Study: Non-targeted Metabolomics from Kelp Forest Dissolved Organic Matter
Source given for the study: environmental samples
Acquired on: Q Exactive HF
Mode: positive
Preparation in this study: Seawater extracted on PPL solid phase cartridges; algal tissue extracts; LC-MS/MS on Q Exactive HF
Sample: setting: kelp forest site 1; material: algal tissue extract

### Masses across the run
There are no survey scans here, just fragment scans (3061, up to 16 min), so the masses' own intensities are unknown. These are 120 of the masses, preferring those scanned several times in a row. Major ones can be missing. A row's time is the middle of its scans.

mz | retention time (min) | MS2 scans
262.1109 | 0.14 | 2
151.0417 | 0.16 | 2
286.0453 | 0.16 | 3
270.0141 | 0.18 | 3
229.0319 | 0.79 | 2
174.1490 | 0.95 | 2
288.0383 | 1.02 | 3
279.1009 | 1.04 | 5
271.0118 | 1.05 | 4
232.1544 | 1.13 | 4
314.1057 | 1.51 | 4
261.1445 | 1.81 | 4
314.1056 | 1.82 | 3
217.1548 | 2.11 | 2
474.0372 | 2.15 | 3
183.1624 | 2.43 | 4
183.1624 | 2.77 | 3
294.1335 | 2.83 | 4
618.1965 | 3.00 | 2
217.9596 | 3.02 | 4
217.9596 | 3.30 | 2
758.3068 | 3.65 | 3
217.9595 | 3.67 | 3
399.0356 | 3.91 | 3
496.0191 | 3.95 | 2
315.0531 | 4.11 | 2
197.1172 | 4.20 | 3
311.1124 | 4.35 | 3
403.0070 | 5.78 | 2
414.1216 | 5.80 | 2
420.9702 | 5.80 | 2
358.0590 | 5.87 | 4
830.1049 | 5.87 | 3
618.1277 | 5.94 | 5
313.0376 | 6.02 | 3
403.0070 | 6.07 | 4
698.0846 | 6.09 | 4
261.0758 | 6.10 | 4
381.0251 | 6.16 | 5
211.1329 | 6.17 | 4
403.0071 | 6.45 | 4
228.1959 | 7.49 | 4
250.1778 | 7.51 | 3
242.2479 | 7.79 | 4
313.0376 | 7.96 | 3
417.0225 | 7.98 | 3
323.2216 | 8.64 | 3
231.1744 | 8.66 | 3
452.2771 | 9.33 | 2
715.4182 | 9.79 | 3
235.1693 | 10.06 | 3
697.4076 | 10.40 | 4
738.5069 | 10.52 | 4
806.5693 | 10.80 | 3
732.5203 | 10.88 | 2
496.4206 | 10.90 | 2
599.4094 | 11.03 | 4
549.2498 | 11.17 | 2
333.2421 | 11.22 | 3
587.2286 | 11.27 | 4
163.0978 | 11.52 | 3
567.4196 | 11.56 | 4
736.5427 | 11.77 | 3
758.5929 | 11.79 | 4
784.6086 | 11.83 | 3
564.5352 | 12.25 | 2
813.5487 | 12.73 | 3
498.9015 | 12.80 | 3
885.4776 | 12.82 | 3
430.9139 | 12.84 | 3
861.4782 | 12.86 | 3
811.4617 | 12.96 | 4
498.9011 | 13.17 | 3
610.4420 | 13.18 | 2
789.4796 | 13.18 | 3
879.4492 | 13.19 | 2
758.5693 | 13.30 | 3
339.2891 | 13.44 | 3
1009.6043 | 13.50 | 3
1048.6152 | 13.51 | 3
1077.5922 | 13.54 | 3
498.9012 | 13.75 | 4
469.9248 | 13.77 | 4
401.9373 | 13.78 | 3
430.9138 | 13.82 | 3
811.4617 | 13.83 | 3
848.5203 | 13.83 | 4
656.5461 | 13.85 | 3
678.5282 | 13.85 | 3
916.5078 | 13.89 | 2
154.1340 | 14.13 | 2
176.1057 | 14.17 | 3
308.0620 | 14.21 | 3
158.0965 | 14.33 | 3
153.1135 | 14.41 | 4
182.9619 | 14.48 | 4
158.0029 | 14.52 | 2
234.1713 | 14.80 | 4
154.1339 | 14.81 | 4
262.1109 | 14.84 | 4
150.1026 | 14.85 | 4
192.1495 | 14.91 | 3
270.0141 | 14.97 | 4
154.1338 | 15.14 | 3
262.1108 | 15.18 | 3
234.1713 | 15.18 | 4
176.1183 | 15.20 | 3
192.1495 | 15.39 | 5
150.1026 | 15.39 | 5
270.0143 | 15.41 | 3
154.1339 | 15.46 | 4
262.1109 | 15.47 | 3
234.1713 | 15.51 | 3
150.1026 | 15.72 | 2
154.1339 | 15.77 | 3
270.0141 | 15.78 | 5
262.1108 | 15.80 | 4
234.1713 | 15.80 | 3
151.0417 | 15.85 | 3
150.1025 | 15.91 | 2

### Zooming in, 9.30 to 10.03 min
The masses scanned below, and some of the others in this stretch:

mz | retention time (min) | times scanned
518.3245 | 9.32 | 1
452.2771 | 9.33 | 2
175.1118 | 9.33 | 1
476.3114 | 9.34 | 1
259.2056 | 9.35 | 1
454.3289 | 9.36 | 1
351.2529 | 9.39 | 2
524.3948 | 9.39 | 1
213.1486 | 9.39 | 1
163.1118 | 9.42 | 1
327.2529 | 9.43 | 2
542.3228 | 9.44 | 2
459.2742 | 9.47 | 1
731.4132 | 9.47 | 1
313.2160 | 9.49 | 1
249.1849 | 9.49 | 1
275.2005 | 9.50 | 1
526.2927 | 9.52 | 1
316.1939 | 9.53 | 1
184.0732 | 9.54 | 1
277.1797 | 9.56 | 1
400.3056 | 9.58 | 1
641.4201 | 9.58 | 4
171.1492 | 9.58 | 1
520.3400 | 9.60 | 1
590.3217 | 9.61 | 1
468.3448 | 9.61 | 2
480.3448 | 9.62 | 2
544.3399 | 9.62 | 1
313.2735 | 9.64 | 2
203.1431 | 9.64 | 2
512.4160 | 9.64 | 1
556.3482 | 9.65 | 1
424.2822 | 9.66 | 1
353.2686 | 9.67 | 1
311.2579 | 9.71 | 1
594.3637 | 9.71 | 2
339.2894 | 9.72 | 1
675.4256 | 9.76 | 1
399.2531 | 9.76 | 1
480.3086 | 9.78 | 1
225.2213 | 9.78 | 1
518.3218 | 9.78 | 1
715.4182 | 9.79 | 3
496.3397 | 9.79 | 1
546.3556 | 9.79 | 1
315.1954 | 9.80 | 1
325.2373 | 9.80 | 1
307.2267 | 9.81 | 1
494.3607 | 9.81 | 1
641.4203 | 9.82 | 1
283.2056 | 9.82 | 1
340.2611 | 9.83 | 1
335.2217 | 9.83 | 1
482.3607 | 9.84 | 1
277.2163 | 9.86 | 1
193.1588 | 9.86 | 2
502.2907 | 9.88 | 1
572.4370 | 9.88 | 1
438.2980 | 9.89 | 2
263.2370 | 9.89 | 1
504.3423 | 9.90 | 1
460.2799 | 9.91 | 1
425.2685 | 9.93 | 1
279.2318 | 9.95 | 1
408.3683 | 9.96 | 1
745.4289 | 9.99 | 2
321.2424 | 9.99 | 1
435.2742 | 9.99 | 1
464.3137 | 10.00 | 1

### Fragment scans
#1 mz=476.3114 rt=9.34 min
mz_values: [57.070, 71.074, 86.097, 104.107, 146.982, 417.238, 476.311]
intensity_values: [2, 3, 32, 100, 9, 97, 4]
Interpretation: Probably LPC O-14:0, C22H48NO6P, as [M+Na]+.
Peak assignments: 476.311 = C22H48NNaO6P+ (precursor) | 146.982 = C2H5NaO4P+ | 104.107 = C5H14NO+ | 86.097 = C5H12N+

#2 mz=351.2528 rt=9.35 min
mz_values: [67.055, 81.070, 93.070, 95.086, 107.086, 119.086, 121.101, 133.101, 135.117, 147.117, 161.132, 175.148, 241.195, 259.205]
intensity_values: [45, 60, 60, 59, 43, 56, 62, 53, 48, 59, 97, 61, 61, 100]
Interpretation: Ion C21H35O4+, likely [M+H]+ of C21H34O4; structure open.
Peak assignments: 259.205 = C18H27O+ (C3H8O3 lost) | 241.195 = C18H25+ | 175.148 = C13H19+ | 161.132 = C12H17+ | 147.117 = C11H15+ | 135.117 = C10H15+ | 133.101 = C10H13+ | 121.101 = C9H13+ | 119.086 = C9H11+ | 107.086 = C8H11+ | 95.086 = C7H11+ | 93.070 = C7H9+ | 81.070 = C6H9+ | 67.055 = C5H7+

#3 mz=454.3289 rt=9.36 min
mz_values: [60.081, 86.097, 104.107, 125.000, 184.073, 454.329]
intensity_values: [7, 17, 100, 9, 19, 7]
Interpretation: Appears at about the same time as scan 1, and together they fit one molecule, C22H48NO6P, as [M+Na]+ there and [M+H]+ here. Probably LPC O-14:0, C22H48NO6P, as [M+H]+.
Peak assignments: 454.329 = C22H49NO6P+ (precursor) | 184.073 = C5H15NO4P+ | 125.000 = C2H6O4P+ | 104.107 = C5H14NO+ | 86.097 = C5H12N+ | 60.081 = C3H10N+

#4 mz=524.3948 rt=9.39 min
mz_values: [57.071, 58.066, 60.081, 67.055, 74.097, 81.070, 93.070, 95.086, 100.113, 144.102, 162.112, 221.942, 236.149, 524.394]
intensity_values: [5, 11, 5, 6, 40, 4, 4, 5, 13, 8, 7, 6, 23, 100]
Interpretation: Fragments are those of a lyso-DGTS or lyso-DGTA betaine lipid. Mass fits LDGTS 20:3, C30H53NO6, as [M+H]+.
Peak assignments: 524.394 = C30H54NO6+ (precursor) | 236.149 = C10H22NO5+ | 162.112 = C7H16NO3+ | 144.102 = C7H14NO2+ | 100.113 = C6H14N+ | 95.086 = C7H11+ | 93.070 = C7H9+ | 81.070 = C6H9+ | 74.097 = C4H12N+ | 67.055 = C5H7+ | 58.066 = C3H8N+ | 57.071 = C4H9+

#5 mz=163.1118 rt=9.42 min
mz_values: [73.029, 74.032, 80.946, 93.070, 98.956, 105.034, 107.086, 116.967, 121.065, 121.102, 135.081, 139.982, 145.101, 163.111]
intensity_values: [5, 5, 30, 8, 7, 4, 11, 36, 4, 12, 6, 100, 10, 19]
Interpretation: Best ion formula, uncertain: C11H15O+. Much of the strong signal is not assigned to this ion.

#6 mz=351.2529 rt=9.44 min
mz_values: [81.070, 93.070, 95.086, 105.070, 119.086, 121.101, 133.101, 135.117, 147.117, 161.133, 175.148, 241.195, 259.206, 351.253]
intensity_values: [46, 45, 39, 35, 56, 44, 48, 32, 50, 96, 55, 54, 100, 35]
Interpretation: Probably MG 18:4, C21H34O4, as [M+H]+.
Peak assignments: 351.253 = C21H35O4+ (precursor) | 259.206 = C18H27O+ (C3H8O3 lost) | 241.195 = C18H25+ | 175.148 = C13H19+ | 161.133 = C12H17+ | 147.117 = C11H15+ | 135.117 = C10H15+ | 133.101 = C10H13+ | 121.101 = C9H13+ | 119.086 = C9H11+ | 105.070 = C8H9+ | 95.086 = C7H11+ | 93.070 = C7H9+ | 81.070 = C6H9+

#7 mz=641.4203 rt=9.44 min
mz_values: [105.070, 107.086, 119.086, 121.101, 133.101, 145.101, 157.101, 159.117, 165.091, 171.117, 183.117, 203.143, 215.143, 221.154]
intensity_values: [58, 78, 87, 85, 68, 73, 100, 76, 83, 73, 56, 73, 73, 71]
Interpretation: Ion formula C42H57O5+; adduct and structure open. Likely class: Prenol lipids.
Chance of each structure for C42H58O6 [M+H-H2O]+: Fucoxanthin, CC(=O)OC1CC(C)(C)C(=C=CC(C)=CC=CC(C)=CC=CC=C(C)C=CC=C(C)C(=O)CC23OC2(C)CC(O)CC3(C)C)C(C)(O)C1 0.23 | other 0.77
Peak assignments: 221.154 = C14H21O2+ | 215.143 = C15H19O+ | 203.143 = C14H19O+ | 183.117 = C14H15+ | 171.117 = C13H15+ | 165.091 = C10H13O2+ | 159.117 = C12H15+ | 157.101 = C12H13+ | 145.101 = C11H13+ | 133.101 = C10H13+ | 121.101 = C9H13+ | 119.086 = C9H11+ | 107.086 = C8H11+ | 105.070 = C8H9+

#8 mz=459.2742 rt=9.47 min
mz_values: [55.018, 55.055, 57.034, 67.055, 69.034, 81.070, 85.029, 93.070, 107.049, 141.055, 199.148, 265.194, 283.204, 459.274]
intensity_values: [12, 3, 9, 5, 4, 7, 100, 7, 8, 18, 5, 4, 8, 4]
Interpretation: Ion C27H39O6+, likely [M+H]+ of C27H38O6; structure open.
Peak assignments: 459.274 = C27H39O6+ (precursor) | 199.148 = C15H19+ | 141.055 = C7H9O3+ | 107.049 = C7H7O+ | 93.070 = C7H9+ | 85.029 = C4H5O2+ | 81.070 = C6H9+ | 67.055 = C5H7+ | 57.034 = C3H5O+ | 55.018 = C3H3O+

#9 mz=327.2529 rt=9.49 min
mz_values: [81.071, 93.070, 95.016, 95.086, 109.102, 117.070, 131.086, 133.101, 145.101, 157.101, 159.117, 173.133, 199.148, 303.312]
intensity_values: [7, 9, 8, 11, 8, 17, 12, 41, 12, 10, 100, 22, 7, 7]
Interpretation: Ion C19H35O4+, likely [M+H]+ of C19H34O4; structure open.
Chance of each structure for C19H34O4 [M+H]+: CC1CCC2C(C)(CO)C(O)CCC2(C)C12CCC(C)(CO)O2 0.12 | Avocadyne Acetate, C#CCCCCCCCCCCCC(O)CC(O)COC(C)=O 0.03 | other 0.85
Peak assignments: 173.133 = C13H17+ | 159.117 = C12H15+ | 157.101 = C12H13+ | 145.101 = C11H13+ | 133.101 = C10H13+ | 131.086 = C10H11+ | 117.070 = C9H9+ | 109.102 = C8H13+ | 95.086 = C7H11+ | 93.070 = C7H9+ | 81.071 = C6H9+

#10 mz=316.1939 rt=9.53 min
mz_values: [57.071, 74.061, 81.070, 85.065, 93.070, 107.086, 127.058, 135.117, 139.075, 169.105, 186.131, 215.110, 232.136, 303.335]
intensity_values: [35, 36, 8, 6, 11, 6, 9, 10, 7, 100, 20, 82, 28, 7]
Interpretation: Ion C16H30NO3S+, likely [M+H]+ of C16H29NO3S; structure open.
Peak assignments: 232.136 = C11H22NO2S+ (C5H8O lost) | 215.110 = C11H19O2S+ | 186.131 = C10H20NS+ | 169.105 = C10H17S+ | 135.117 = C10H15+ | 127.058 = C7H11S+ | 107.086 = C8H11+ | 93.070 = C7H9+ | 85.065 = C5H9O+ | 81.070 = C6H9+ | 74.061 = C3H8NO+ | 57.071 = C4H9+

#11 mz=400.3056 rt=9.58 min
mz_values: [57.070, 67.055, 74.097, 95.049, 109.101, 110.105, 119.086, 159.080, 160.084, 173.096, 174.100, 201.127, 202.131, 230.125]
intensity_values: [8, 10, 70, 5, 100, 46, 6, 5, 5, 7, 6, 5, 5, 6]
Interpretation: Best ion formula, uncertain: C22H42NO5+.
Chance of each structure for C22H38O5 [M+NH4]+: misoprostol, CCCCC(C)(O)CC=CC1C(O)CC(=O)C1CCCCCCC(=O)OC 0.07 | 15(R)-15-methyl Prostaglandin F2-alpha methyl ester, CCCCCC(C)(O)C=CC1C(O)CC(O)C1CC=CCCCC(=O)OC 0.03 | other 0.90
Peak assignments: 201.127 = C14H17O+ | 173.096 = C12H13O+ | 159.080 = C11H11O+ | 119.086 = C9H11+ | 109.101 = C8H13+ | 95.049 = C6H7O+ | 74.097 = C4H12N+ | 67.055 = C5H7+ | 57.070 = C4H9+

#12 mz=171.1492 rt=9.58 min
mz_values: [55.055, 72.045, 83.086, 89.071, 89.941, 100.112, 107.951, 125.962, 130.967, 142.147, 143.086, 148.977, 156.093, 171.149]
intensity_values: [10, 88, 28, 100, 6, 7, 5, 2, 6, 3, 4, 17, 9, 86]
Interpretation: Ion C9H19N2O+, likely [M+H]+ of C9H18N2O; structure open.
Chance of each structure for C9H18N2O [M+H]+: 3-Cyclohexyl-1,1-dimethylurea, CN(C)C(=O)NC1CCCCC1 0.14 | other 0.86
Peak assignments: 171.149 = C9H19N2O+ (precursor) | 100.112 = C6H14N+ (C3H5NO lost) | 89.071 = C3H9N2O+ (C6H10 lost) | 83.086 = C6H11+ (C3H8N2O lost) | 72.045 = C3H6NO+ (C6H13N lost) | 55.055 = C4H7+

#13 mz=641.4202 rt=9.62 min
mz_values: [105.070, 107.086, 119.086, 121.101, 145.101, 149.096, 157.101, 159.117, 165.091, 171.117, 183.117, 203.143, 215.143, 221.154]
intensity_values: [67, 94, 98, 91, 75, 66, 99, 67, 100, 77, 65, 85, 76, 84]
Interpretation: Ion C42H57O5+, likely [M+H]+ of C42H56O5; structure open.
Peak assignments: 221.154 = C14H21O2+ | 215.143 = C15H19O+ | 203.143 = C14H19O+ | 183.117 = C14H15+ | 171.117 = C13H15+ | 165.091 = C10H13O2+ | 159.117 = C12H15+ | 157.101 = C12H13+ | 149.096 = C10H13O+ | 145.101 = C11H13+ | 121.101 = C9H13+ | 119.086 = C9H11+ | 107.086 = C8H11+ | 105.070 = C8H9+

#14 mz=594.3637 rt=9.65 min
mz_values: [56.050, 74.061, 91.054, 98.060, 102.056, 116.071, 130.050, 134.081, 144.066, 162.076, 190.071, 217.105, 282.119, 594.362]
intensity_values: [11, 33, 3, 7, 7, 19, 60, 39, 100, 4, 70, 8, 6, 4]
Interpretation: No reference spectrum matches. Tentative formulas, best first: C32H52NO9+, score 0.80. If C32H52NO9+: peaks explained: 282.119 C10H20NO8+, 190.071 C7H12NO5+, 162.076 C6H12NO4+.

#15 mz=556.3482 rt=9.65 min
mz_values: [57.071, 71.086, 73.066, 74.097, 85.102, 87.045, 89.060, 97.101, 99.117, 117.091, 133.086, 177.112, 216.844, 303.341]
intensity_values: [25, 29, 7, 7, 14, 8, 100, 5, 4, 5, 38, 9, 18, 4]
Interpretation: Best ion formula, uncertain: C29H50NO9+. This scan alone may not settle the call.
Peak assignments: 177.112 = C8H17O4+ | 133.086 = C6H13O3+ | 117.091 = C6H13O2+ | 99.117 = C7H15+ | 97.101 = C7H13+ | 89.060 = C4H9O2+ | 87.045 = C4H7O2+ | 85.102 = C6H13+ | 74.097 = C4H12N+ | 73.066 = C4H9O+ | 71.086 = C5H11+ | 57.071 = C4H9+

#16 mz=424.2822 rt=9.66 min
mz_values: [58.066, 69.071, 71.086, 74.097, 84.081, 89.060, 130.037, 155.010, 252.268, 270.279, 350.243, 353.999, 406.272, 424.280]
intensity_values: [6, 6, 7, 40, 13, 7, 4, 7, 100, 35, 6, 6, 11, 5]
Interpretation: Ion C20H43NO6P+, likely [M+H]+ of C20H42NO6P; structure open. Likely class: Glycerophospholipids.
Peak assignments: 424.280 = C20H43NO6P+ (precursor) | 406.272 = C20H41NO5P+ (H2O lost) | 270.279 = C17H36NO+ | 252.268 = C17H34N+ | 155.010 = C3H8O5P+ | 89.060 = C4H9O2+ | 84.081 = C5H10N+ | 74.097 = C4H12N+ | 71.086 = C5H11+ | 69.071 = C5H9+ | 58.066 = C3H8N+

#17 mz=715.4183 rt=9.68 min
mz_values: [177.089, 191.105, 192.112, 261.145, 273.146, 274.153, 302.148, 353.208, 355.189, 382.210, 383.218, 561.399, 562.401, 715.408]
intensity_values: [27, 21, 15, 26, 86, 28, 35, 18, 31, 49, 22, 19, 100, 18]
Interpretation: Ion C42H60NaO8+, likely [M+Na]+ of C42H60O8; structure open. This scan alone may not settle the call.
Chance of each structure for C42H60O8 [M+Na]+: CC(=O)OC1CC(C)(C)C(=C=CC(C)(O)C(O)C=CC(C)=CC=CC=C(C)C=CC=C(C)C(=O)CC23OC2(C)CC(O)CC3(C)C)C(C)(O)C1 (in silico) 0.08 | CC(=O)OC1CC(C)(C)C(=C=CC(C)=CC=CC(C)=CC=CC=C(C)C(O)C(O)C=C(C)C(=O)CC23OC2(C)CC(O)CC3(C)C)C(C)(O)C1 (in silico) 0.04 | other 0.88
Peak assignments: 562.401 = C35H55NaO4+• | 355.189 = C20H28NaO4+ | 273.146 = C15H22NaO3+ | 191.105 = C10H16NaO2+ | 177.089 = C9H14NaO2+

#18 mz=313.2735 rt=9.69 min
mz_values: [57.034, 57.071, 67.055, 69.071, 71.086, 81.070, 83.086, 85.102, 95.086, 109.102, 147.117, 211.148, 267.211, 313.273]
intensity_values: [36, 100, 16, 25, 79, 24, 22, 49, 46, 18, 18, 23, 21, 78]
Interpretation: Probably MG 16:0, C19H38O4, as [M+H-H2O]+.
Peak assignments: 313.273 = C19H37O3+ (precursor) | 147.117 = C11H15+ | 109.102 = C8H13+ | 95.086 = C7H11+ | 85.102 = C6H13+ | 83.086 = C6H11+ | 81.070 = C6H9+ | 71.086 = C5H11+ | 69.071 = C5H9+ | 67.055 = C5H7+ | 57.071 = C4H9+ | 57.034 = C3H5O+

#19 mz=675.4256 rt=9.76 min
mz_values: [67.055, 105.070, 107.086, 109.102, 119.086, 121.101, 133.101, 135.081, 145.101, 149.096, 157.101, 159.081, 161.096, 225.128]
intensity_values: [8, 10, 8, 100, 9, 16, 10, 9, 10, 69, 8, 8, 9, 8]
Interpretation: [M+H]+ of C42H58O7; a weak lead is CC(=O)OC1CC(C)(C)C(=C=CC(=CC=CC(C)=CC=CC=C(C)C=CC=C(C)C(=O)CC23OC2(C)CC(O)CC3(C)C)CO)C(C)(O)C1 or something close to it. Likely class: Prenol lipids.
Chance of each structure for C42H58O7 [M+H]+: CC(=O)OC1CC(C)(C)C(=C=CC(=CC=CC(C)=CC=CC=C(C)C=CC=C(C)C(=O)CC23OC2(C)CC(O)CC3(C)C)CO)C(C)(O)C1 0.26 | CC(=O)OC1CC(C)(C)C(=C2OC2C(C)=CC=CC(C)=CC=CC=C(C)C=CC=C(C)C(=O)CC23OC2(C)CC(O)CC3(C)C)C(C)(O)C1 0.04 | other 0.70
Peak assignments: 225.128 = C16H17O+ | 161.096 = C11H13O+ | 159.081 = C11H11O+ | 157.101 = C12H13+ | 149.096 = C10H13O+ | 145.101 = C11H13+ | 135.081 = C9H11O+ | 133.101 = C10H13+ | 121.101 = C9H13+ | 119.086 = C9H11+ | 109.102 = C8H13+ | 107.086 = C8H11+ | 105.070 = C8H9+ | 67.055 = C5H7+

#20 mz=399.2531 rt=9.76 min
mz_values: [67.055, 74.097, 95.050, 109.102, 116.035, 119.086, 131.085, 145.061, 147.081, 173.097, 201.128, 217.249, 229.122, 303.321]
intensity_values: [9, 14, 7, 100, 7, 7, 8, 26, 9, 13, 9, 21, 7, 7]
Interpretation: Best ion formula, uncertain: C25H35O4+.
Peak assignments: 229.122 = C15H17O2+ | 201.128 = C14H17O+ | 173.097 = C12H13O+ | 147.081 = C10H11O+ | 131.085 = C10H11+ | 119.086 = C9H11+ | 109.102 = C8H13+ | 95.050 = C6H7O+ | 67.055 = C5H7+

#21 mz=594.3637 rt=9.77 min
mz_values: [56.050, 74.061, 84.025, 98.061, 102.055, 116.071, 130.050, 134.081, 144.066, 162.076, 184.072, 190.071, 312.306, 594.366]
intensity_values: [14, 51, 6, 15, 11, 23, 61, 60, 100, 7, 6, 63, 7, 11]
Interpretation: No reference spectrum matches. Tentative formulas, best first: C32H52NO9+, score 0.85. If C32H52NO9+: fragment formulas: 190.071 C7H12NO5+, 162.076 C6H12NO4+.

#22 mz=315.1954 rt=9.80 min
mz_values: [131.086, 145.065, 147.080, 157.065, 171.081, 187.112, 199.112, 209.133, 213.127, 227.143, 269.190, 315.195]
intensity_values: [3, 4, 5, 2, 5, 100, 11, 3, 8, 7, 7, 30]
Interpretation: Level 2: 1,4a-dimethyl-9-oxo-7-propan-2-yl-3,4,10,10a-tetrahydro-2H-phenanthrene-1-carboxylic acid | C20H26O3 | [M+H]+ | CC(C)c1ccc2c(c1)C(=O)CC1C(C)(C(=O)O)CCCC21C. Class: Lipids and lipid-like molecules > Prenol lipids.
Peak assignments: 315.195 = C20H27O3+ (precursor) | 269.190 = C19H25O+ (CH2O2 lost) | 227.143 = C16H19O+ (C4H8O2 lost) | 213.127 = C15H17O+ | 209.133 = C16H17+ | 199.112 = C14H15O+ | 187.112 = C13H15O+ | 171.081 = C12H11O+ | 147.080 = C10H11O+ | 145.065 = C10H9O+ | 131.086 = C10H11+

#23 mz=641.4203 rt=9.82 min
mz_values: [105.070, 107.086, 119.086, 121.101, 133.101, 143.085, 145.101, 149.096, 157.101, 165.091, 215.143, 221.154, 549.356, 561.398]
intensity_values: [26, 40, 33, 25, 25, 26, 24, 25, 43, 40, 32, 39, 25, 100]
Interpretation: Ion C42H57O5+, likely [M+H]+ of C42H56O5; structure open. This scan alone may not settle the call.
Peak assignments: 221.154 = C14H21O2+ | 215.143 = C15H19O+ | 165.091 = C10H13O2+ | 157.101 = C12H13+ | 149.096 = C10H13O+ | 145.101 = C11H13+ | 143.085 = C11H11+ | 133.101 = C10H13+ | 121.101 = C9H13+ | 119.086 = C9H11+ | 107.086 = C8H11+ | 105.070 = C8H9+

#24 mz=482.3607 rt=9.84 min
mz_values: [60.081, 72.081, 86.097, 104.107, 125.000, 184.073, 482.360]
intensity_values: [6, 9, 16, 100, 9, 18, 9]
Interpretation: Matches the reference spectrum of LPC O-16:0: C24H52NO6P, ion [M+H]+. Class: ether lysophosphatidylcholine.
Peak assignments: 482.360 = C24H53NO6P+ (precursor) | 184.073 = C5H15NO4P+ | 125.000 = C2H6O4P+ | 104.107 = C5H14NO+ | 86.097 = C5H12N+ | 60.081 = C3H10N+

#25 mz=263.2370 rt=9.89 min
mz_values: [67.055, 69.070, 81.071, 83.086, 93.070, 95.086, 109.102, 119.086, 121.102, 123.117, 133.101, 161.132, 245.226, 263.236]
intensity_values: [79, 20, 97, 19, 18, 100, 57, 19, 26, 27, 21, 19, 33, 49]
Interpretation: Ion formula C18H31O+; adduct and structure open. Likely class: Fatty Acyls.
Peak assignments: 263.236 = C18H31O+ (precursor) | 245.226 = C18H29+ (H2O lost) | 161.132 = C12H17+ | 133.101 = C10H13+ | 123.117 = C9H15+ | 121.102 = C9H13+ | 119.086 = C9H11+ | 109.102 = C8H13+ | 95.086 = C7H11+ | 93.070 = C7H9+ | 83.086 = C6H11+ | 81.071 = C6H9+ | 69.070 = C5H9+ | 67.055 = C5H7+

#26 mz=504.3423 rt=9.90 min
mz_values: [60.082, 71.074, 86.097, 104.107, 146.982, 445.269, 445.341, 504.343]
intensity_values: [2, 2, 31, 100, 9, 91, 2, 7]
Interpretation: Comes out with scan 24, and the two masses fit one molecule, C24H52NO6P, as [M+H]+ there and [M+Na]+ here. Tentatively the lipid LPC O-16:0 (C24H52NO6P, [M+Na]+).
Peak assignments: 504.343 = C24H52NNaO6P+ (precursor) | 146.982 = C2H5NaO4P+ | 104.107 = C5H14NO+ | 86.097 = C5H12N+

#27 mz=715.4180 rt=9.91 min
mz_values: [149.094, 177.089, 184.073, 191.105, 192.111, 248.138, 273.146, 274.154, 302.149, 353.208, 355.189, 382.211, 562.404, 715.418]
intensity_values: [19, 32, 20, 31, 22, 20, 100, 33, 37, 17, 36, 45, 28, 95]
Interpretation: Ion C42H60NaO8+, likely [M+Na]+ of C42H60O8; structure open. This scan alone may not settle the call.
Chance of each structure for C42H60O8 [M+Na]+: CC(=O)OC1CC(C)(C)C(=C=CC(C)(O)C(O)C=CC(C)=CC=CC=C(C)C=CC=C(C)C(=O)CC23OC2(C)CC(O)CC3(C)C)C(C)(O)C1 (in silico) 0.08 | CC(=O)OC1CC(C)(C)C(=C=CC(C)=CC=CC(C)=CC=CC=C(C)C(O)C(O)C=C(C)C(=O)CC23OC2(C)CC(O)CC3(C)C)C(C)(O)C1 (in silico) 0.04 | other 0.88
Peak assignments: 715.418 = C42H60NaO8+ (precursor) | 562.404 = C37H54O4+• | 355.189 = C20H28NaO4+ | 274.154 = C15H23NaO3+• | 273.146 = C15H22NaO3+ | 191.105 = C10H16NaO2+ | 177.089 = C9H14NaO2+ | 149.094 = C8H14NaO+

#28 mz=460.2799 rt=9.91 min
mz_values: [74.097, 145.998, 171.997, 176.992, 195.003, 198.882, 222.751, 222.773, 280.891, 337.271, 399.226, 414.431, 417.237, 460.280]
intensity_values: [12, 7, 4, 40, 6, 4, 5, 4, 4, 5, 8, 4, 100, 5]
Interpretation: Ion formula C21H44NNaO6P+; adduct and structure open.

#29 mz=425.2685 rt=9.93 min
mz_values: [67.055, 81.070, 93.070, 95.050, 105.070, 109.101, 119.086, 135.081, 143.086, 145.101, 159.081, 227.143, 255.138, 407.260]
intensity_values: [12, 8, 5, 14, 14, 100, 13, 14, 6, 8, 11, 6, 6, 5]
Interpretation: [M+H]+ of C27H36O4; a weak lead is Apo-10a(2)-fucoxanthinal, CC(C=CC=O)=CC=CC=C(C)C=CC=C(C)C(=O)CC12OC1(C)CC(O)CC2(C)C or something close to it. Likely class: Prenol lipids.
Chance of each structure for C27H36O4 [M+H]+: Apo-10a(2)-fucoxanthinal, CC(C=CC=O)=CC=CC=C(C)C=CC=C(C)C(=O)CC12OC1(C)CC(O)CC2(C)C 0.40 | CC(C=CC=O)=CC=CC=C(C)C=CC=C(C)C(=O)CC(=O)C1(C)CC(O)CC1(C)C (in silico) 0.05 | other 0.55
Peak assignments: 407.260 = C27H35O3+ (H2O lost) | 255.138 = C17H19O2+ | 159.081 = C11H11O+ | 145.101 = C11H13+ | 143.086 = C11H11+ | 135.081 = C9H11O+ | 119.086 = C9H11+ | 109.101 = C8H13+ | 105.070 = C8H9+ | 95.050 = C6H7O+ | 93.070 = C7H9+ | 81.070 = C6H9+ | 67.055 = C5H7+

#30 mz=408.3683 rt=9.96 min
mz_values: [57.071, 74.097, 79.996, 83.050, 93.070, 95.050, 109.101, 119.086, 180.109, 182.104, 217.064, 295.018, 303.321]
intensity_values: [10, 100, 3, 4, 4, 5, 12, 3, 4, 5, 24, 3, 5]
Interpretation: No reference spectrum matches. No confident formula. Fragments with one fitting formula: 109.101 C8H13+, 95.050 C6H7O+, 74.097 C4H12N+.

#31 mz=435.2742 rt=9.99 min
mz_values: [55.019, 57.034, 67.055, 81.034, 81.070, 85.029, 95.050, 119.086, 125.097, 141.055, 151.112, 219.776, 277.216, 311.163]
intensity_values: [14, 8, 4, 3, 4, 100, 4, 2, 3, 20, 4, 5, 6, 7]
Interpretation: Best ion formula, uncertain: C25H39O6+.
Peak assignments: 277.216 = C18H29O2+ | 151.112 = C10H15O+ | 141.055 = C7H9O3+ | 95.050 = C6H7O+ | 85.029 = C4H5O2+ | 57.034 = C3H5O+ | 55.019 = C3H3O+

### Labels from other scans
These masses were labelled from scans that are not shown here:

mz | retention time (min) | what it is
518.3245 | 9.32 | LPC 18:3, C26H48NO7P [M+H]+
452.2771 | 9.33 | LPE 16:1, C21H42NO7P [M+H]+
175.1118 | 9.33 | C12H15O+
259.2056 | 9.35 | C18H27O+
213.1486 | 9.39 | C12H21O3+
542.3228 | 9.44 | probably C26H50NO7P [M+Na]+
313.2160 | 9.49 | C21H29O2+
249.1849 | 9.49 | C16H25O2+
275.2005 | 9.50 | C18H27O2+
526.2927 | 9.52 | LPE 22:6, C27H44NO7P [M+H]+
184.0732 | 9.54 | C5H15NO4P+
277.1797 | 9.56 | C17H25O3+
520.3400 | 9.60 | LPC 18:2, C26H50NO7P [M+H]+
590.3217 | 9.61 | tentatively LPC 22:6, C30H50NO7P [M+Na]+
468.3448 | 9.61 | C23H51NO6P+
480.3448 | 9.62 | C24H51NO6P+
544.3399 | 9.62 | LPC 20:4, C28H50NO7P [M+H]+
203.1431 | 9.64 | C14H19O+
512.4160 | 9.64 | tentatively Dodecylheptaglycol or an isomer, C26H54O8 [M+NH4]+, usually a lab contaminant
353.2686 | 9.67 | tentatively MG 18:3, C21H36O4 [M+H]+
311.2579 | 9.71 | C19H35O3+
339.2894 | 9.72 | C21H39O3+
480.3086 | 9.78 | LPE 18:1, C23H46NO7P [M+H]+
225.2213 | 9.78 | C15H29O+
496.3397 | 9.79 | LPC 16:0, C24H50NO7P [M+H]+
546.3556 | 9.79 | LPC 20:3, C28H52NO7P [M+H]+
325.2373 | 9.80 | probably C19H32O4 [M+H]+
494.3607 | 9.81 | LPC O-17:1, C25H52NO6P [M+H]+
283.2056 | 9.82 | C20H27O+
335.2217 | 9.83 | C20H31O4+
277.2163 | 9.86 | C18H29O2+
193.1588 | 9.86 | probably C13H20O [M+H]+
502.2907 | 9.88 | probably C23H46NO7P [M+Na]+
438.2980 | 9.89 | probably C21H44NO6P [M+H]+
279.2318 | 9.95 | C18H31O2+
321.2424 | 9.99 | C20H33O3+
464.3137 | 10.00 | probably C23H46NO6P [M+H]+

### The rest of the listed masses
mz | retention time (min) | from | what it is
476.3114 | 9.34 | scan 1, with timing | probably [M+Na]+ of the molecule that gives 454.3289 (likely LPC O-14:0)
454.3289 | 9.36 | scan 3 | likely LPC O-14:0, C22H48NO6P [M+H]+
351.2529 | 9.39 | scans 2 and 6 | likely MG 18:4, C21H34O4 [M+H]+
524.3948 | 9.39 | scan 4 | LDGTS 20:3, C30H53NO6 [M+H]+
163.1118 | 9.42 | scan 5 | tentatively C11H15O+ (the spectrum may be mixed)
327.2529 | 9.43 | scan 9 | probably C19H34O4 [M+H]+
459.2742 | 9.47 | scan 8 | probably C27H38O6 [M+H]+
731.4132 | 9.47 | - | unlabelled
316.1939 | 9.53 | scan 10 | probably C16H29NO3S [M+H]+
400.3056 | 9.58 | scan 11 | tentatively C22H42NO5+
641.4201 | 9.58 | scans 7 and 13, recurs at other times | probably C42H56O5 [M+H]+ (perhaps background, or a peak's tail)
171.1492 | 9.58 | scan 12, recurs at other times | probably C9H18N2O [M+H]+ (perhaps background, or a peak's tail)
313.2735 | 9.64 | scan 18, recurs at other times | likely MG 16:0, C19H38O4 [M+H-H2O]+ (perhaps background, or a peak's tail)
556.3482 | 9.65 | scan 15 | tentatively C29H50NO9+
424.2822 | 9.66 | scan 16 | probably C20H42NO6P [M+H]+
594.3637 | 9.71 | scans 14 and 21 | unlabelled
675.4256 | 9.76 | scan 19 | tentatively CC(=O)OC1CC(C)(C)C(=C=CC(=CC=CC(C)=CC=CC=C(C)C=CC=C(C)C(=O)CC23OC2(C)CC(O)CC3(C)C)CO)C(C)(O)C1 or an isomer, C42H58O7 [M+H]+
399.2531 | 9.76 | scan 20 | tentatively C25H35O4+
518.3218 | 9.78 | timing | probably [M+Na]+ of the molecule that gives 496.3397 (LPC 16:0)
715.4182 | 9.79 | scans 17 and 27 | probably C42H60O8 [M+Na]+
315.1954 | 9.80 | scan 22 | putatively 1,4a-dimethyl-9-oxo-7-propan-2-yl-3,4,10,10a-tetrahydro-2H-phenanthrene-1-carboxylic acid, C20H26O3 [M+H]+
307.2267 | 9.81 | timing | probably [M+H-H2O]+ of the molecule that gives 325.2373 (C19H32O4)
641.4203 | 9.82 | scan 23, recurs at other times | probably C42H56O5 [M+H]+ (perhaps background, or a peak's tail)
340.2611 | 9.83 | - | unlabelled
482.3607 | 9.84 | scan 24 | putatively LPC O-16:0, C24H52NO6P [M+H]+
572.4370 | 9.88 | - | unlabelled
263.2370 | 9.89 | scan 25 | C18H31O+
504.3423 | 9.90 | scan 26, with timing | probably [M+Na]+ of the molecule that gives 482.3607 (putatively LPC O-16:0)
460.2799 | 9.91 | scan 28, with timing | probably [M+Na]+ of the molecule that gives 438.2980 (C21H44NO6P)
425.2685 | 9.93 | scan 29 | tentatively Apo-10a(2)-fucoxanthinal or an isomer, C27H36O4 [M+H]+
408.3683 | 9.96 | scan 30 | unlabelled
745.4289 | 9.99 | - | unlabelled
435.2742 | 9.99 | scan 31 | tentatively C25H39O6+

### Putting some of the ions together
- At 9.36 min, 2 masses probably come from one molecule, likely LPC O-14:0 (C22H48NO6P): 454.3289 [M+H]+ and 476.3114 [M+Na]+.
- At 9.79 min, 2 masses probably come from one molecule, LPC 16:0 (C24H50NO7P): 496.3397 [M+H]+ and 518.3218 [M+Na]+.
- At 9.80 min, 2 masses probably come from one molecule, C19H32O4: 325.2373 [M+H]+ and 307.2267 [M+H-H2O]+.
- At 9.84 min, 2 masses probably come from one molecule, putatively LPC O-16:0 (C24H52NO6P): 482.3607 [M+H]+ and 504.3423 [M+Na]+.
- At 9.89 min, 2 masses probably come from one molecule, C21H44NO6P: 438.2980 [M+H]+ and 460.2799 [M+Na]+.